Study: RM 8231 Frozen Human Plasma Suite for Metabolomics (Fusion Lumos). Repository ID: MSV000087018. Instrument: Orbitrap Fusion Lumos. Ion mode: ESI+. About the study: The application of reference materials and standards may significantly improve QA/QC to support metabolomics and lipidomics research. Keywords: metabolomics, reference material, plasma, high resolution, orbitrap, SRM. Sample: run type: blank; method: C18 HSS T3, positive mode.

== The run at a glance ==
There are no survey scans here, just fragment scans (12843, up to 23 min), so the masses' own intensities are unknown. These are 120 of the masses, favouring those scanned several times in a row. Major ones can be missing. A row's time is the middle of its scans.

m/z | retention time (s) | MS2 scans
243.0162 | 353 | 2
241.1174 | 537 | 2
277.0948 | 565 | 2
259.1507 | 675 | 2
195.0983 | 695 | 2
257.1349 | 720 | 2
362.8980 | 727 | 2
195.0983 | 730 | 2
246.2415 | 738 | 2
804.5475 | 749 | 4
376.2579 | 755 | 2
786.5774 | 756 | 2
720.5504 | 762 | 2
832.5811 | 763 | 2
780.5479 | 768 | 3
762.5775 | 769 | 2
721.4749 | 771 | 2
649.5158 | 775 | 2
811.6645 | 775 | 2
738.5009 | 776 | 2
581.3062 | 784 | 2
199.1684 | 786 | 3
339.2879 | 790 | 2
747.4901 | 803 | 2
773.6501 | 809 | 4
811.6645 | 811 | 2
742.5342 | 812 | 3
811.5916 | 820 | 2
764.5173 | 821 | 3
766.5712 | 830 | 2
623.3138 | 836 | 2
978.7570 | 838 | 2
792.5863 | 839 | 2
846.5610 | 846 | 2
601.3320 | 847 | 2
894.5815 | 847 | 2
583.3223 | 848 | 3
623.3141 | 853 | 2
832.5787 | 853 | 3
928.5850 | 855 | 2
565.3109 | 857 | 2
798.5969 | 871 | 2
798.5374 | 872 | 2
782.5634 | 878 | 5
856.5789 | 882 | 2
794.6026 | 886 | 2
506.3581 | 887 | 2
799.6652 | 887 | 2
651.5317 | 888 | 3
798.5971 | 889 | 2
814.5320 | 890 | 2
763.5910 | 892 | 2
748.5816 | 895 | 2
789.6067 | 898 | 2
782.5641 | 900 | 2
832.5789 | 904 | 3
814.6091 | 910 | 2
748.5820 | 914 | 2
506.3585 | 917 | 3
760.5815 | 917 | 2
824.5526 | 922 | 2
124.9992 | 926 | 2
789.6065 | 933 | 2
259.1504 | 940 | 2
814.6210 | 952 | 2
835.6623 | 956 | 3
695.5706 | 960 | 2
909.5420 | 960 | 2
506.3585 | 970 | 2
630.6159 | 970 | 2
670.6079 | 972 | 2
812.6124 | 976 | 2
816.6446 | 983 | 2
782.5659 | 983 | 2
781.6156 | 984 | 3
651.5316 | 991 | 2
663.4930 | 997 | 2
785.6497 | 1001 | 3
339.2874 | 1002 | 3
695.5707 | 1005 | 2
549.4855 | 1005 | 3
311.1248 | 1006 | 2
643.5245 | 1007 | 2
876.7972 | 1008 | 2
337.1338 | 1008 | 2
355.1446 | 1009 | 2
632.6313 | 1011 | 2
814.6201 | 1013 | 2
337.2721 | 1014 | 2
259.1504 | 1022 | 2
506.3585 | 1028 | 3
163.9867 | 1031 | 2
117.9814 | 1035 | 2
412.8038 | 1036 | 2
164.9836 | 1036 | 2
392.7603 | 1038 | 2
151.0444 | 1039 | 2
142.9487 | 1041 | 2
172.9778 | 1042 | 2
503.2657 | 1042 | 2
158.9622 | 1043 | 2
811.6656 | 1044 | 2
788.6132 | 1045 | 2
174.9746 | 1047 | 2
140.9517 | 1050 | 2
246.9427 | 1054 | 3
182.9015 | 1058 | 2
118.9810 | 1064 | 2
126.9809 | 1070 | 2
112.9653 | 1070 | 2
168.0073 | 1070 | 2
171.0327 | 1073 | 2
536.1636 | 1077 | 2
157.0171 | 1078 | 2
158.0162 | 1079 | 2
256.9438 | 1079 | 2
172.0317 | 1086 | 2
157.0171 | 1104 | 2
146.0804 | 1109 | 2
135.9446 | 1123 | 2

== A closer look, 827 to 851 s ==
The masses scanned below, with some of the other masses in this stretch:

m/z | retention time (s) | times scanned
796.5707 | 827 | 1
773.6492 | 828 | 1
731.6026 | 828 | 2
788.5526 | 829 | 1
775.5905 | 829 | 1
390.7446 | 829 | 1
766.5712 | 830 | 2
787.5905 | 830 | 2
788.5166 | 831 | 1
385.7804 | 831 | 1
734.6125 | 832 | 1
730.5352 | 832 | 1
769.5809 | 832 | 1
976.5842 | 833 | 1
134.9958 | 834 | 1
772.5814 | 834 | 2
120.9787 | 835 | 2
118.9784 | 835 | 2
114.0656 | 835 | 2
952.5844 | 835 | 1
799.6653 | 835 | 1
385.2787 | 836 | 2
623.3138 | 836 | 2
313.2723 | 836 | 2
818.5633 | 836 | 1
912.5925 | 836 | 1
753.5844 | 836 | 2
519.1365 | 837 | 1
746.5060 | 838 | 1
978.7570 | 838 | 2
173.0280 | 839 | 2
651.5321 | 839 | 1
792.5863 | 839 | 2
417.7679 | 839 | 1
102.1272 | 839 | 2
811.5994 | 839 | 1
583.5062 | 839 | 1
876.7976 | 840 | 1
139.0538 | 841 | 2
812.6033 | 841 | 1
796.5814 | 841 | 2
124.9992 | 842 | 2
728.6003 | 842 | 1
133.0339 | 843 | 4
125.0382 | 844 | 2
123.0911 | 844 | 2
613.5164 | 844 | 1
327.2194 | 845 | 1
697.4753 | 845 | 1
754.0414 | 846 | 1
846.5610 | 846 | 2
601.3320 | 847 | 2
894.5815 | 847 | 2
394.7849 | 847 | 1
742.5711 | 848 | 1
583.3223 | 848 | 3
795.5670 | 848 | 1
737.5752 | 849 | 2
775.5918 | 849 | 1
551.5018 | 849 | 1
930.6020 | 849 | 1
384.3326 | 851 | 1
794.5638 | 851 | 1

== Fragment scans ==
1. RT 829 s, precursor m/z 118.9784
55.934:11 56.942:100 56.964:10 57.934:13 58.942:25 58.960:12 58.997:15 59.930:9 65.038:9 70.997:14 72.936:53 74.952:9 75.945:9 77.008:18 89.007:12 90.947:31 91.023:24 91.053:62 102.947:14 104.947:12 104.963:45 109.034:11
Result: Reads as inorganic or metal-containing ion. Estimated probability 0.80.

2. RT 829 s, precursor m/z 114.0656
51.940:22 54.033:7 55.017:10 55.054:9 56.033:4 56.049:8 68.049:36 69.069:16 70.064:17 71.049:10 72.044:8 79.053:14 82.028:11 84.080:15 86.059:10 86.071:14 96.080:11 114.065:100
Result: Likely formula C4H7N3O ([M+H]+, ion C4H8N3O+).

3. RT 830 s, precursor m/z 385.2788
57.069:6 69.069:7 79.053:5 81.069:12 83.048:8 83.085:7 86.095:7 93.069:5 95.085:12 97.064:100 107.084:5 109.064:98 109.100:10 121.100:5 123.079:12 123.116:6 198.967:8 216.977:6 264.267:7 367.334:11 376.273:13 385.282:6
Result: Fragments with one fitting formula: 123.116 C9H15+, 123.079 C8H11O+, 121.100 C9H13+, 109.100 C8H13+, 95.085 C7H11+, 93.069 C7H9+, 86.095 C5H12N+, 83.085 C6H11+, 81.069 C6H9+, 69.069 C5H9+, 57.069 C4H9+. Formula candidates: C19H37N4O4+ 0.35.

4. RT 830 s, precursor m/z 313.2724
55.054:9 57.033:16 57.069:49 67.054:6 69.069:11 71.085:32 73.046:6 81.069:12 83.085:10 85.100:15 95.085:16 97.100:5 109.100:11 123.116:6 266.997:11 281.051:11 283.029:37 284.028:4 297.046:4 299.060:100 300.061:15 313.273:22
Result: Fragments with one fitting formula: 123.116 C9H15+, 109.100 C8H13+, 97.100 C7H13+, 95.085 C7H11+, 85.100 C6H13+, 83.085 C6H11+, 81.069 C6H9+, 71.085 C5H11+, 69.069 C5H9+, 67.054 C5H7+, 57.069 C4H9+, 57.033 C3H5O+, 55.054 C4H7+.

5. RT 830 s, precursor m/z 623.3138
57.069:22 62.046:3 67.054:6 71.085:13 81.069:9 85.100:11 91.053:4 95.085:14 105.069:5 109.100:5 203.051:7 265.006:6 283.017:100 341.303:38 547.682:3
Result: Likely formula C27H53O12P ([M+Na]+, ion C27H53NaO12P+). Estimated probability 0.84. Likely class: Glycerophospholipids.
Assigned peaks: 341.303 C21H41O3+; 283.017 C6H13NaO9P+; 265.006 C6H11NaO8P+; 203.051 C6H12NaO6+; 109.100 C8H13+; 105.069 C8H9+; 95.085 C7H11+; 91.053 C7H7+; 85.100 C6H13+; 81.069 C6H9+; 71.085 C5H11+; 67.054 C5H7+; 57.069 C4H9+

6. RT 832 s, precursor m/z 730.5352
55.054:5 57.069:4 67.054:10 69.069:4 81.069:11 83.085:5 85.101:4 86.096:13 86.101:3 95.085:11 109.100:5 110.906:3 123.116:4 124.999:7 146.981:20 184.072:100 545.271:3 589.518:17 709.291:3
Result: The ion is C40H77NO8P+. Estimated probability 1.00. Likely class: Glycerophospholipids.
Assigned peaks: 184.072 C5H15NO4P+; 124.999 C2H6O4P+; 109.100 C8H13+; 95.085 C7H11+; 86.096 C5H12N+; 83.085 C6H11+; 81.069 C6H9+; 69.069 C5H9+; 67.054 C5H7+; 57.069 C4H9+; 55.054 C4H7+

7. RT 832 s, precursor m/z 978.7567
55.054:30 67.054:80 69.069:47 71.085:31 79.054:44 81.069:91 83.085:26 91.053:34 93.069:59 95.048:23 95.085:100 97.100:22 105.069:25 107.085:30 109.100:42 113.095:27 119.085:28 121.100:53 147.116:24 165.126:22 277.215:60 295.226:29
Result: Tentative composition C57H104NO11+. Estimated probability 0.67.
Assigned peaks: 295.226 C18H31O3+; 277.215 C18H29O2+; 165.126 C11H17O+; 147.116 C11H15+; 121.100 C9H13+; 119.085 C9H11+; 113.095 C7H13O+; 109.100 C8H13+; 107.085 C8H11+; 105.069 C8H9+; 97.100 C7H13+; 95.085 C7H11+; 95.048 C6H7O+; 93.069 C7H9+; 91.053 C7H7+; 83.085 C6H11+; 81.069 C6H9+; 79.054 C6H7+; 71.085 C5H11+; 69.069 C5H9+; 67.054 C5H7+; 55.054 C4H7+

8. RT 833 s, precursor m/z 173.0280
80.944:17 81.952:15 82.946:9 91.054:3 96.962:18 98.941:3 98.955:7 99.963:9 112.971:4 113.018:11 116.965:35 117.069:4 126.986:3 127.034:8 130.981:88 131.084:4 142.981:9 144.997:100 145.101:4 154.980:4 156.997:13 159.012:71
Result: Reads as inorganic or metal-containing ion. This scan alone may not settle the call. Estimated probability 0.78.

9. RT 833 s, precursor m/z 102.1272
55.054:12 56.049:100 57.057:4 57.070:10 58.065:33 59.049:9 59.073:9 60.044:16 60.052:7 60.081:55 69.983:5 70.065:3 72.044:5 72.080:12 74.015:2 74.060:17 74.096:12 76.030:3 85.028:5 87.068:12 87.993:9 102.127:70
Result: The ion is C6H16N+.

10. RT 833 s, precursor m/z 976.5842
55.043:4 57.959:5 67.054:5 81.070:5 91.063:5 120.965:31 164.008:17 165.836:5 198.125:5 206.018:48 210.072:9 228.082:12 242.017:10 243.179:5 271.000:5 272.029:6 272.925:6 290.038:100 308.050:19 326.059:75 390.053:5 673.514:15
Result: Tentative composition C51H88NNaO13P+. Another ion of the same compound would help confirm this. Estimated probability 0.60.
Assigned peaks: 326.059 C8H18NNaO9P+; 290.038 C8H14NNaO7P+; 272.925 C4H2O12P+; 242.017 C7H10NNaO5P+; 228.082 C8H15NNaO5+; 210.072 C8H13NNaO4+; 206.018 C4H10NNaO5P+; 198.125 C14H16N+; 164.008 C2H8NNaO4P+; 81.070 C6H9+; 67.054 C5H7+

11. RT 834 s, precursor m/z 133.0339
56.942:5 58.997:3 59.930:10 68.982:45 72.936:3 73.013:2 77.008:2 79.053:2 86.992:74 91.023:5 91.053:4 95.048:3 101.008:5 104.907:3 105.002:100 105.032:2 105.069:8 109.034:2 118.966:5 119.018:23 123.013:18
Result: Likely magnesium adduct ion: MgC3H9O4+. Estimated probability 0.97.

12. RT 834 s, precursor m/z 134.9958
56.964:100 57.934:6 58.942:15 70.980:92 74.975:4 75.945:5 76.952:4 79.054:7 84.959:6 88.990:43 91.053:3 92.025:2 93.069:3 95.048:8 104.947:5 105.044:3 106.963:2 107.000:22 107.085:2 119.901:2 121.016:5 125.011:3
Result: Likely calcium adduct ion: CaC2H7O4+. Estimated probability 0.93.

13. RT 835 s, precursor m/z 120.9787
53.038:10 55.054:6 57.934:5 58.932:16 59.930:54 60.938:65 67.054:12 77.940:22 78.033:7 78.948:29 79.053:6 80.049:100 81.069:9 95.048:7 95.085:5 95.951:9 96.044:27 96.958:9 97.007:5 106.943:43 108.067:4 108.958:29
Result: Reads as inorganic or metal-containing ion. This scan alone may not settle the call. Estimated probability 0.78.

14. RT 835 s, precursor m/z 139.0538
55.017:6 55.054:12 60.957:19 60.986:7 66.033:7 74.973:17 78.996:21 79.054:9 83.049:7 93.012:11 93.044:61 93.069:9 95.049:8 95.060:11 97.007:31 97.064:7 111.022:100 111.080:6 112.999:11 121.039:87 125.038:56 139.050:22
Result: Precursor loses C2H4 to 111.022, C3H6 to 97.007, C2H6O to 93.012.

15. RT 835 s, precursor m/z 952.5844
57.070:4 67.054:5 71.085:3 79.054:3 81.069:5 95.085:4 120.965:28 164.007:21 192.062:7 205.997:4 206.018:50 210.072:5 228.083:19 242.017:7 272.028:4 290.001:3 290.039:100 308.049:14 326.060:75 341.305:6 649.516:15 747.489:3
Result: Tentatively CCCCCC=CCC=CCC=CCC=CCCCC(=O)OC(COC(=O)CCCCCCCCCCCCCCCCC)COP(=O)(O)OCCNCC1(O)OCC(O)C(O)C1O or a related isomer (C49H88NO13P, [M+Na]+). Estimated probability 0.52. Likely class: Glycerophospholipids.
Candidates for C49H88NO13P [M+Na]+, with the chance of each: CCCCCC=CCC=CCC=CCC=CCCCC(=O)OC(COC(=O)CCCCCCCCCCCCCCCCC)COP(=O)(O)OCCNCC1(O)OCC(O)C(O)C1O: 36%; CCCCCC=CCC=CCC=CCC=CCCCCCC(=O)OC(COC(=O)CCCCCCCCCCCCCCC)COP(=O)(O)OCCNCC1(O)OCC(O)C(O)C1O: 3%; none of these: 61%
Assigned peaks: 649.516 C43H69O4+; 308.049 C8H16NNaO8P+; 242.017 C7H10NNaO5P+; 228.083 C8H15NNaO5+; 210.072 C8H13NNaO4+; 206.018 C4H10NNaO5P+; 192.062 C8H11NNaO3+; 164.007 C2H8NNaO4P+; 95.085 C7H11+; 81.069 C6H9+; 67.054 C5H7+

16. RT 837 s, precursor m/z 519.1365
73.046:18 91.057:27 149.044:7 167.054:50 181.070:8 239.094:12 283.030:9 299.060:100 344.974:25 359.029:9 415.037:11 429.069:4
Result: Reads as siloxane background ion. Estimated probability 0.95.

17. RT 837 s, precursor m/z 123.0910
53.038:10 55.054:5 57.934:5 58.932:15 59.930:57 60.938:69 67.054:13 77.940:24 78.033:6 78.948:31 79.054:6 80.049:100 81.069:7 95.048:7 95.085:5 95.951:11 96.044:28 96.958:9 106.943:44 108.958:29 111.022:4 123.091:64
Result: Tentative composition C7H11N2+. The call may need more than this one scan.

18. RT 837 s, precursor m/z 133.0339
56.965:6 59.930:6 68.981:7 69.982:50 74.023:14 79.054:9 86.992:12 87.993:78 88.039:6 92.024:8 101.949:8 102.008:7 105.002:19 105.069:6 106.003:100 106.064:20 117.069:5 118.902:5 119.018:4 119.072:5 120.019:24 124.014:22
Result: Likely magnesium adduct ion: MgC3H9O4+. This scan alone may not settle the call. Estimated probability 0.95.

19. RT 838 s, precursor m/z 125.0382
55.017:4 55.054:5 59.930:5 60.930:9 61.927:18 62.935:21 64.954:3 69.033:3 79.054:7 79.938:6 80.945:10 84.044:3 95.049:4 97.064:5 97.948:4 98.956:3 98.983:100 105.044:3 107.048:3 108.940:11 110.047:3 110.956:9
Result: No annotation.

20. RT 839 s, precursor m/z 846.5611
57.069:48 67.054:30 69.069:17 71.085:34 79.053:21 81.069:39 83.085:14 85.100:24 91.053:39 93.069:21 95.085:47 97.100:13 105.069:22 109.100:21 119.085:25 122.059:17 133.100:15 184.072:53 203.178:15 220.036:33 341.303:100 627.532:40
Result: Fragments with one fitting formula: 133.100 C10H13+, 122.059 C7H8NO+, 119.085 C9H11+, 109.100 C8H13+, 105.069 C8H9+, 97.100 C7H13+, 95.085 C7H11+, 93.069 C7H9+, 91.053 C7H7+, 85.100 C6H13+, 83.085 C6H11+, 81.069 C6H9+, 79.053 C6H7+, 71.085 C5H11+, 69.069 C5H9+, 67.054 C5H7+, 57.069 C4H9+. Possible markers: 91.053 (benzyl or tropylium).

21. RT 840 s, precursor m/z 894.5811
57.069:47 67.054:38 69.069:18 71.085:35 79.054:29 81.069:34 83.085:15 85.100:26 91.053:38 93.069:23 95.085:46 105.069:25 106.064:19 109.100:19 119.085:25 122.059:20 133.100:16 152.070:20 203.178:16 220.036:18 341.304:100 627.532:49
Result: Fragments with one fitting formula: 152.070 C8H10NO2+, 133.100 C10H13+, 122.059 C7H8NO+, 119.085 C9H11+, 109.100 C8H13+, 106.064 C7H8N+, 105.069 C8H9+, 95.085 C7H11+, 93.069 C7H9+, 91.053 C7H7+, 85.100 C6H13+, 83.085 C6H11+, 81.069 C6H9+, 79.054 C6H7+, 71.085 C5H11+, 69.069 C5H9+, 67.054 C5H7+, 57.069 C4H9+. Possible markers: 91.053 (benzyl or tropylium).

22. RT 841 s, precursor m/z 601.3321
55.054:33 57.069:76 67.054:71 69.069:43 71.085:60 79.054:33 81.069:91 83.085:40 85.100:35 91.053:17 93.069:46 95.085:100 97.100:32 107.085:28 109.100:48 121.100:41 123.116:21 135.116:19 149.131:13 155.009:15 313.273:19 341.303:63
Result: [M+H]+ of LPI 18:0, C27H53O12P. Estimated probability 0.91.
Assigned peaks: 341.303 C21H41O3+; 313.273 C19H37O3+; 155.009 C3H8O5P+; 149.131 C11H17+; 135.116 C10H15+; 123.116 C9H15+; 121.100 C9H13+; 109.100 C8H13+; 107.085 C8H11+; 97.100 C7H13+; 95.085 C7H11+; 93.069 C7H9+; 91.053 C7H7+; 85.100 C6H13+; 83.085 C6H11+; 81.069 C6H9+; 79.054 C6H7+; 71.085 C5H11+; 69.069 C5H9+; 67.054 C5H7+; 57.069 C4H9+; 55.054 C4H7+

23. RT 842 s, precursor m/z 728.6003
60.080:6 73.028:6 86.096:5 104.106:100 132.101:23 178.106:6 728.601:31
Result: Tentative composition C42H82NO8+.
Assigned peaks: 728.601 C42H82NO8+ precursor; 178.106 C7H16NO4+; 132.101 C6H14NO2+; 104.106 C5H14NO+; 86.096 C5H12N+; 73.028 C3H5O2+; 60.080 C3H10N+

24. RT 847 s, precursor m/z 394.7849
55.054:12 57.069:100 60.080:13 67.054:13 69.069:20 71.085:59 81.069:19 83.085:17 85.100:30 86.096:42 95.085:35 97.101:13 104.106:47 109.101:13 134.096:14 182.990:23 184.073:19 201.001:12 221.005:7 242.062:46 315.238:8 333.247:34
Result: Fragments with one fitting formula: 134.096 C9H12N+, 109.101 C8H13+, 104.106 C5H14NO+, 97.101 C7H13+, 95.085 C7H11+, 86.096 C5H12N+, 85.100 C6H13+, 83.085 C6H11+, 81.069 C6H9+, 71.085 C5H11+, 69.069 C5H9+, 67.054 C5H7+, 60.080 C3H10N+, 57.069 C4H9+, 55.054 C4H7+. Possible markers: 104.106 (choline).

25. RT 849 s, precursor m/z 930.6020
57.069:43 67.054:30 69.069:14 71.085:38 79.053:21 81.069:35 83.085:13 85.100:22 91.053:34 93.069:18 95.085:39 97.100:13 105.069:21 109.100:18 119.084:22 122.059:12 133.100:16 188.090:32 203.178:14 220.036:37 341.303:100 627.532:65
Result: Tentatively CCCCCC=CCC=CCC=CCC=CCCCC(=O)OC(COC(=O)CCCCCCCCCCCCCCCCC)COP(=O)(O)OCCNCC1(O)OCC(O)C(O)C1O or a related isomer (C49H88NO13P, [M+H]+). Estimated probability 0.52. Likely class: Glycerophospholipids.
Candidates for C49H88NO13P [M+H]+, with the chance of each: CCCCCC=CCC=CCC=CCC=CCCCC(=O)OC(COC(=O)CCCCCCCCCCCCCCCCC)COP(=O)(O)OCCNCC1(O)OCC(O)C(O)C1O: 32%; none of these: 68%
Assigned peaks: 627.532 C41H71O4+; 341.303 C21H41O3+; 220.036 C7H11NO5P+; 203.178 C15H23+; 188.090 C8H14NO4+; 133.100 C10H13+; 122.059 C7H8NO+; 119.084 C9H11+; 109.100 C8H13+; 105.069 C8H9+; 97.100 C7H13+; 95.085 C7H11+; 93.069 C7H9+; 91.053 C7H7+; 85.100 C6H13+; 83.085 C6H11+; 81.069 C6H9+; 79.053 C6H7+; 71.085 C5H11+; 69.069 C5H9+; 67.054 C5H7+; 57.069 C4H9+

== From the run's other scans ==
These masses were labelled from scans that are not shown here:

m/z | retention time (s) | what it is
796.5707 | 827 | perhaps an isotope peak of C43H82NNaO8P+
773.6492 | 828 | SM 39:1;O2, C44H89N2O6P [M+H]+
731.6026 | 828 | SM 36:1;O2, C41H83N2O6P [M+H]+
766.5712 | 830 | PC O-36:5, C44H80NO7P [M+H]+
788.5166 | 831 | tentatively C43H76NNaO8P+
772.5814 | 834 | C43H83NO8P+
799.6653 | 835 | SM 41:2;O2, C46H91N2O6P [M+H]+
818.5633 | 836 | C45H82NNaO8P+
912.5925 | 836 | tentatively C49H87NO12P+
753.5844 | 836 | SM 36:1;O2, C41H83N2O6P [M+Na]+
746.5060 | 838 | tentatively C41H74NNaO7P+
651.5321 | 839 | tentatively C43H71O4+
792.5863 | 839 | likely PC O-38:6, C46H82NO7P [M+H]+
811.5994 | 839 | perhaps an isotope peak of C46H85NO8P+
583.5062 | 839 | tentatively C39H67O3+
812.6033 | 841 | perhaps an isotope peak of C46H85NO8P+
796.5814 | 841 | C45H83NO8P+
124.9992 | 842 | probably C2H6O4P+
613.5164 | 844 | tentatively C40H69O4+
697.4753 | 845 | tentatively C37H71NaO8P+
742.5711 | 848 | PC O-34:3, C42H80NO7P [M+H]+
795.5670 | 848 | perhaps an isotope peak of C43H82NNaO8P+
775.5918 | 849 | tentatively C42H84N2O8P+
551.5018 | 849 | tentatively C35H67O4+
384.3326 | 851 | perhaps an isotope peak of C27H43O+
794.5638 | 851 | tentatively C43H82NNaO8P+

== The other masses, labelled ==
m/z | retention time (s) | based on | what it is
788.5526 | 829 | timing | probably [M+Na]+ of the molecule that gives 766.5712 (PC O-36:5)
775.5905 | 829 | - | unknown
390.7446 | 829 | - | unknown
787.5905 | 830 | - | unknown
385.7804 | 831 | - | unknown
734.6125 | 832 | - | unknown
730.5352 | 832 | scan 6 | C40H77NO8P+
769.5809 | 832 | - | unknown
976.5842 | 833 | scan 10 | tentatively C51H88NNaO13P+
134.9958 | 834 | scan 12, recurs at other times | probably a calcium adduct ion (perhaps background, or a peak's tail)
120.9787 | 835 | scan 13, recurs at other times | probably an inorganic or metal-containing ion (perhaps background, or a peak's tail)
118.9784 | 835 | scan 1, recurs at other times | probably an inorganic or metal-containing ion (perhaps background, or a peak's tail)
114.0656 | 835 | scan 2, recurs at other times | probably C4H7N3O [M+H]+ (perhaps background, or a peak's tail)
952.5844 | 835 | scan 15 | tentatively CCCCCC=CCC=CCC=CCC=CCCCC(=O)OC(COC(=O)CCCCCCCCCCCCCCCCC)COP(=O)(O)OCCNCC1(O)OCC(O)C(O)C1O or an isomer, C49H88NO13P [M+Na]+
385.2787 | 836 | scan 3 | unknown
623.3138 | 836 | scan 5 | probably C27H53O12P [M+Na]+
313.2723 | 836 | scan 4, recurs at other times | unknown (perhaps background, or a peak's tail)
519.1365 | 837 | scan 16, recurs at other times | probably a siloxane background ion (perhaps background, or a peak's tail)
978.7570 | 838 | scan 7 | tentatively C57H104NO11+
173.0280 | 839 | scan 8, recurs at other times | probably an inorganic or metal-containing ion (perhaps background, or a peak's tail)
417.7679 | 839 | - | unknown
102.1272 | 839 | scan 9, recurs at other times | probably C6H16N+ (perhaps background, or a peak's tail)
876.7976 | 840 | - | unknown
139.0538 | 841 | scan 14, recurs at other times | unknown (perhaps background, or a peak's tail)
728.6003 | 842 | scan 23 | tentatively C42H82NO8+
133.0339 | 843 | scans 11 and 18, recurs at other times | probably a magnesium adduct ion (perhaps background, or a peak's tail)
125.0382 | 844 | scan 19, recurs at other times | unknown (perhaps background, or a peak's tail)
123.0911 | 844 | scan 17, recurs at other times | tentatively C7H11N2+ (perhaps background, or a peak's tail)
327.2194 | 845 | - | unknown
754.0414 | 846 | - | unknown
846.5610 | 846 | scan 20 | unknown
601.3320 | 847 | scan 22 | LPI 18:0, C27H53O12P [M+H]+
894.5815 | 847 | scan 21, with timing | probably [M+H-2H2O]+ of the molecule that gives 930.6020 (C49H88NO13P)
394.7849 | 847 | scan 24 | unknown
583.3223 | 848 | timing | probably [M+H-H2O]+ of the molecule that gives 601.3320 (LPI 18:0)
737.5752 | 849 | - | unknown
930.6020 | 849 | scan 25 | tentatively CCCCCC=CCC=CCC=CCC=CCCCC(=O)OC(COC(=O)CCCCCCCCCCCCCCCCC)COP(=O)(O)OCCNCC1(O)OCC(O)C(O)C1O or an isomer, C49H88NO13P [M+H]+

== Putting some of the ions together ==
- At 830 s, 2 masses probably come from one molecule, PC O-36:5 (C44H80NO7P): 766.5712 [M+H]+ and 788.5526 [M+Na]+.
- At 847 s, 2 masses probably come from one molecule, LPI 18:0 (C27H53O12P): 601.3320 [M+H]+ and 583.3223 [M+H-H2O]+.
- At 849 s, 2 masses probably come from one molecule, tentatively CCCCCC=CCC=CCC=CCC=CCCCC(=O)OC(COC(=O)CCCCCCCCCCCCCCCCC)COP(=O)(O)OCCNCC1(O)OCC(O)C(O)C1O or an isomer (C49H88NO13P): 930.6020 [M+H]+ and 894.5815 [M+H-2H2O]+.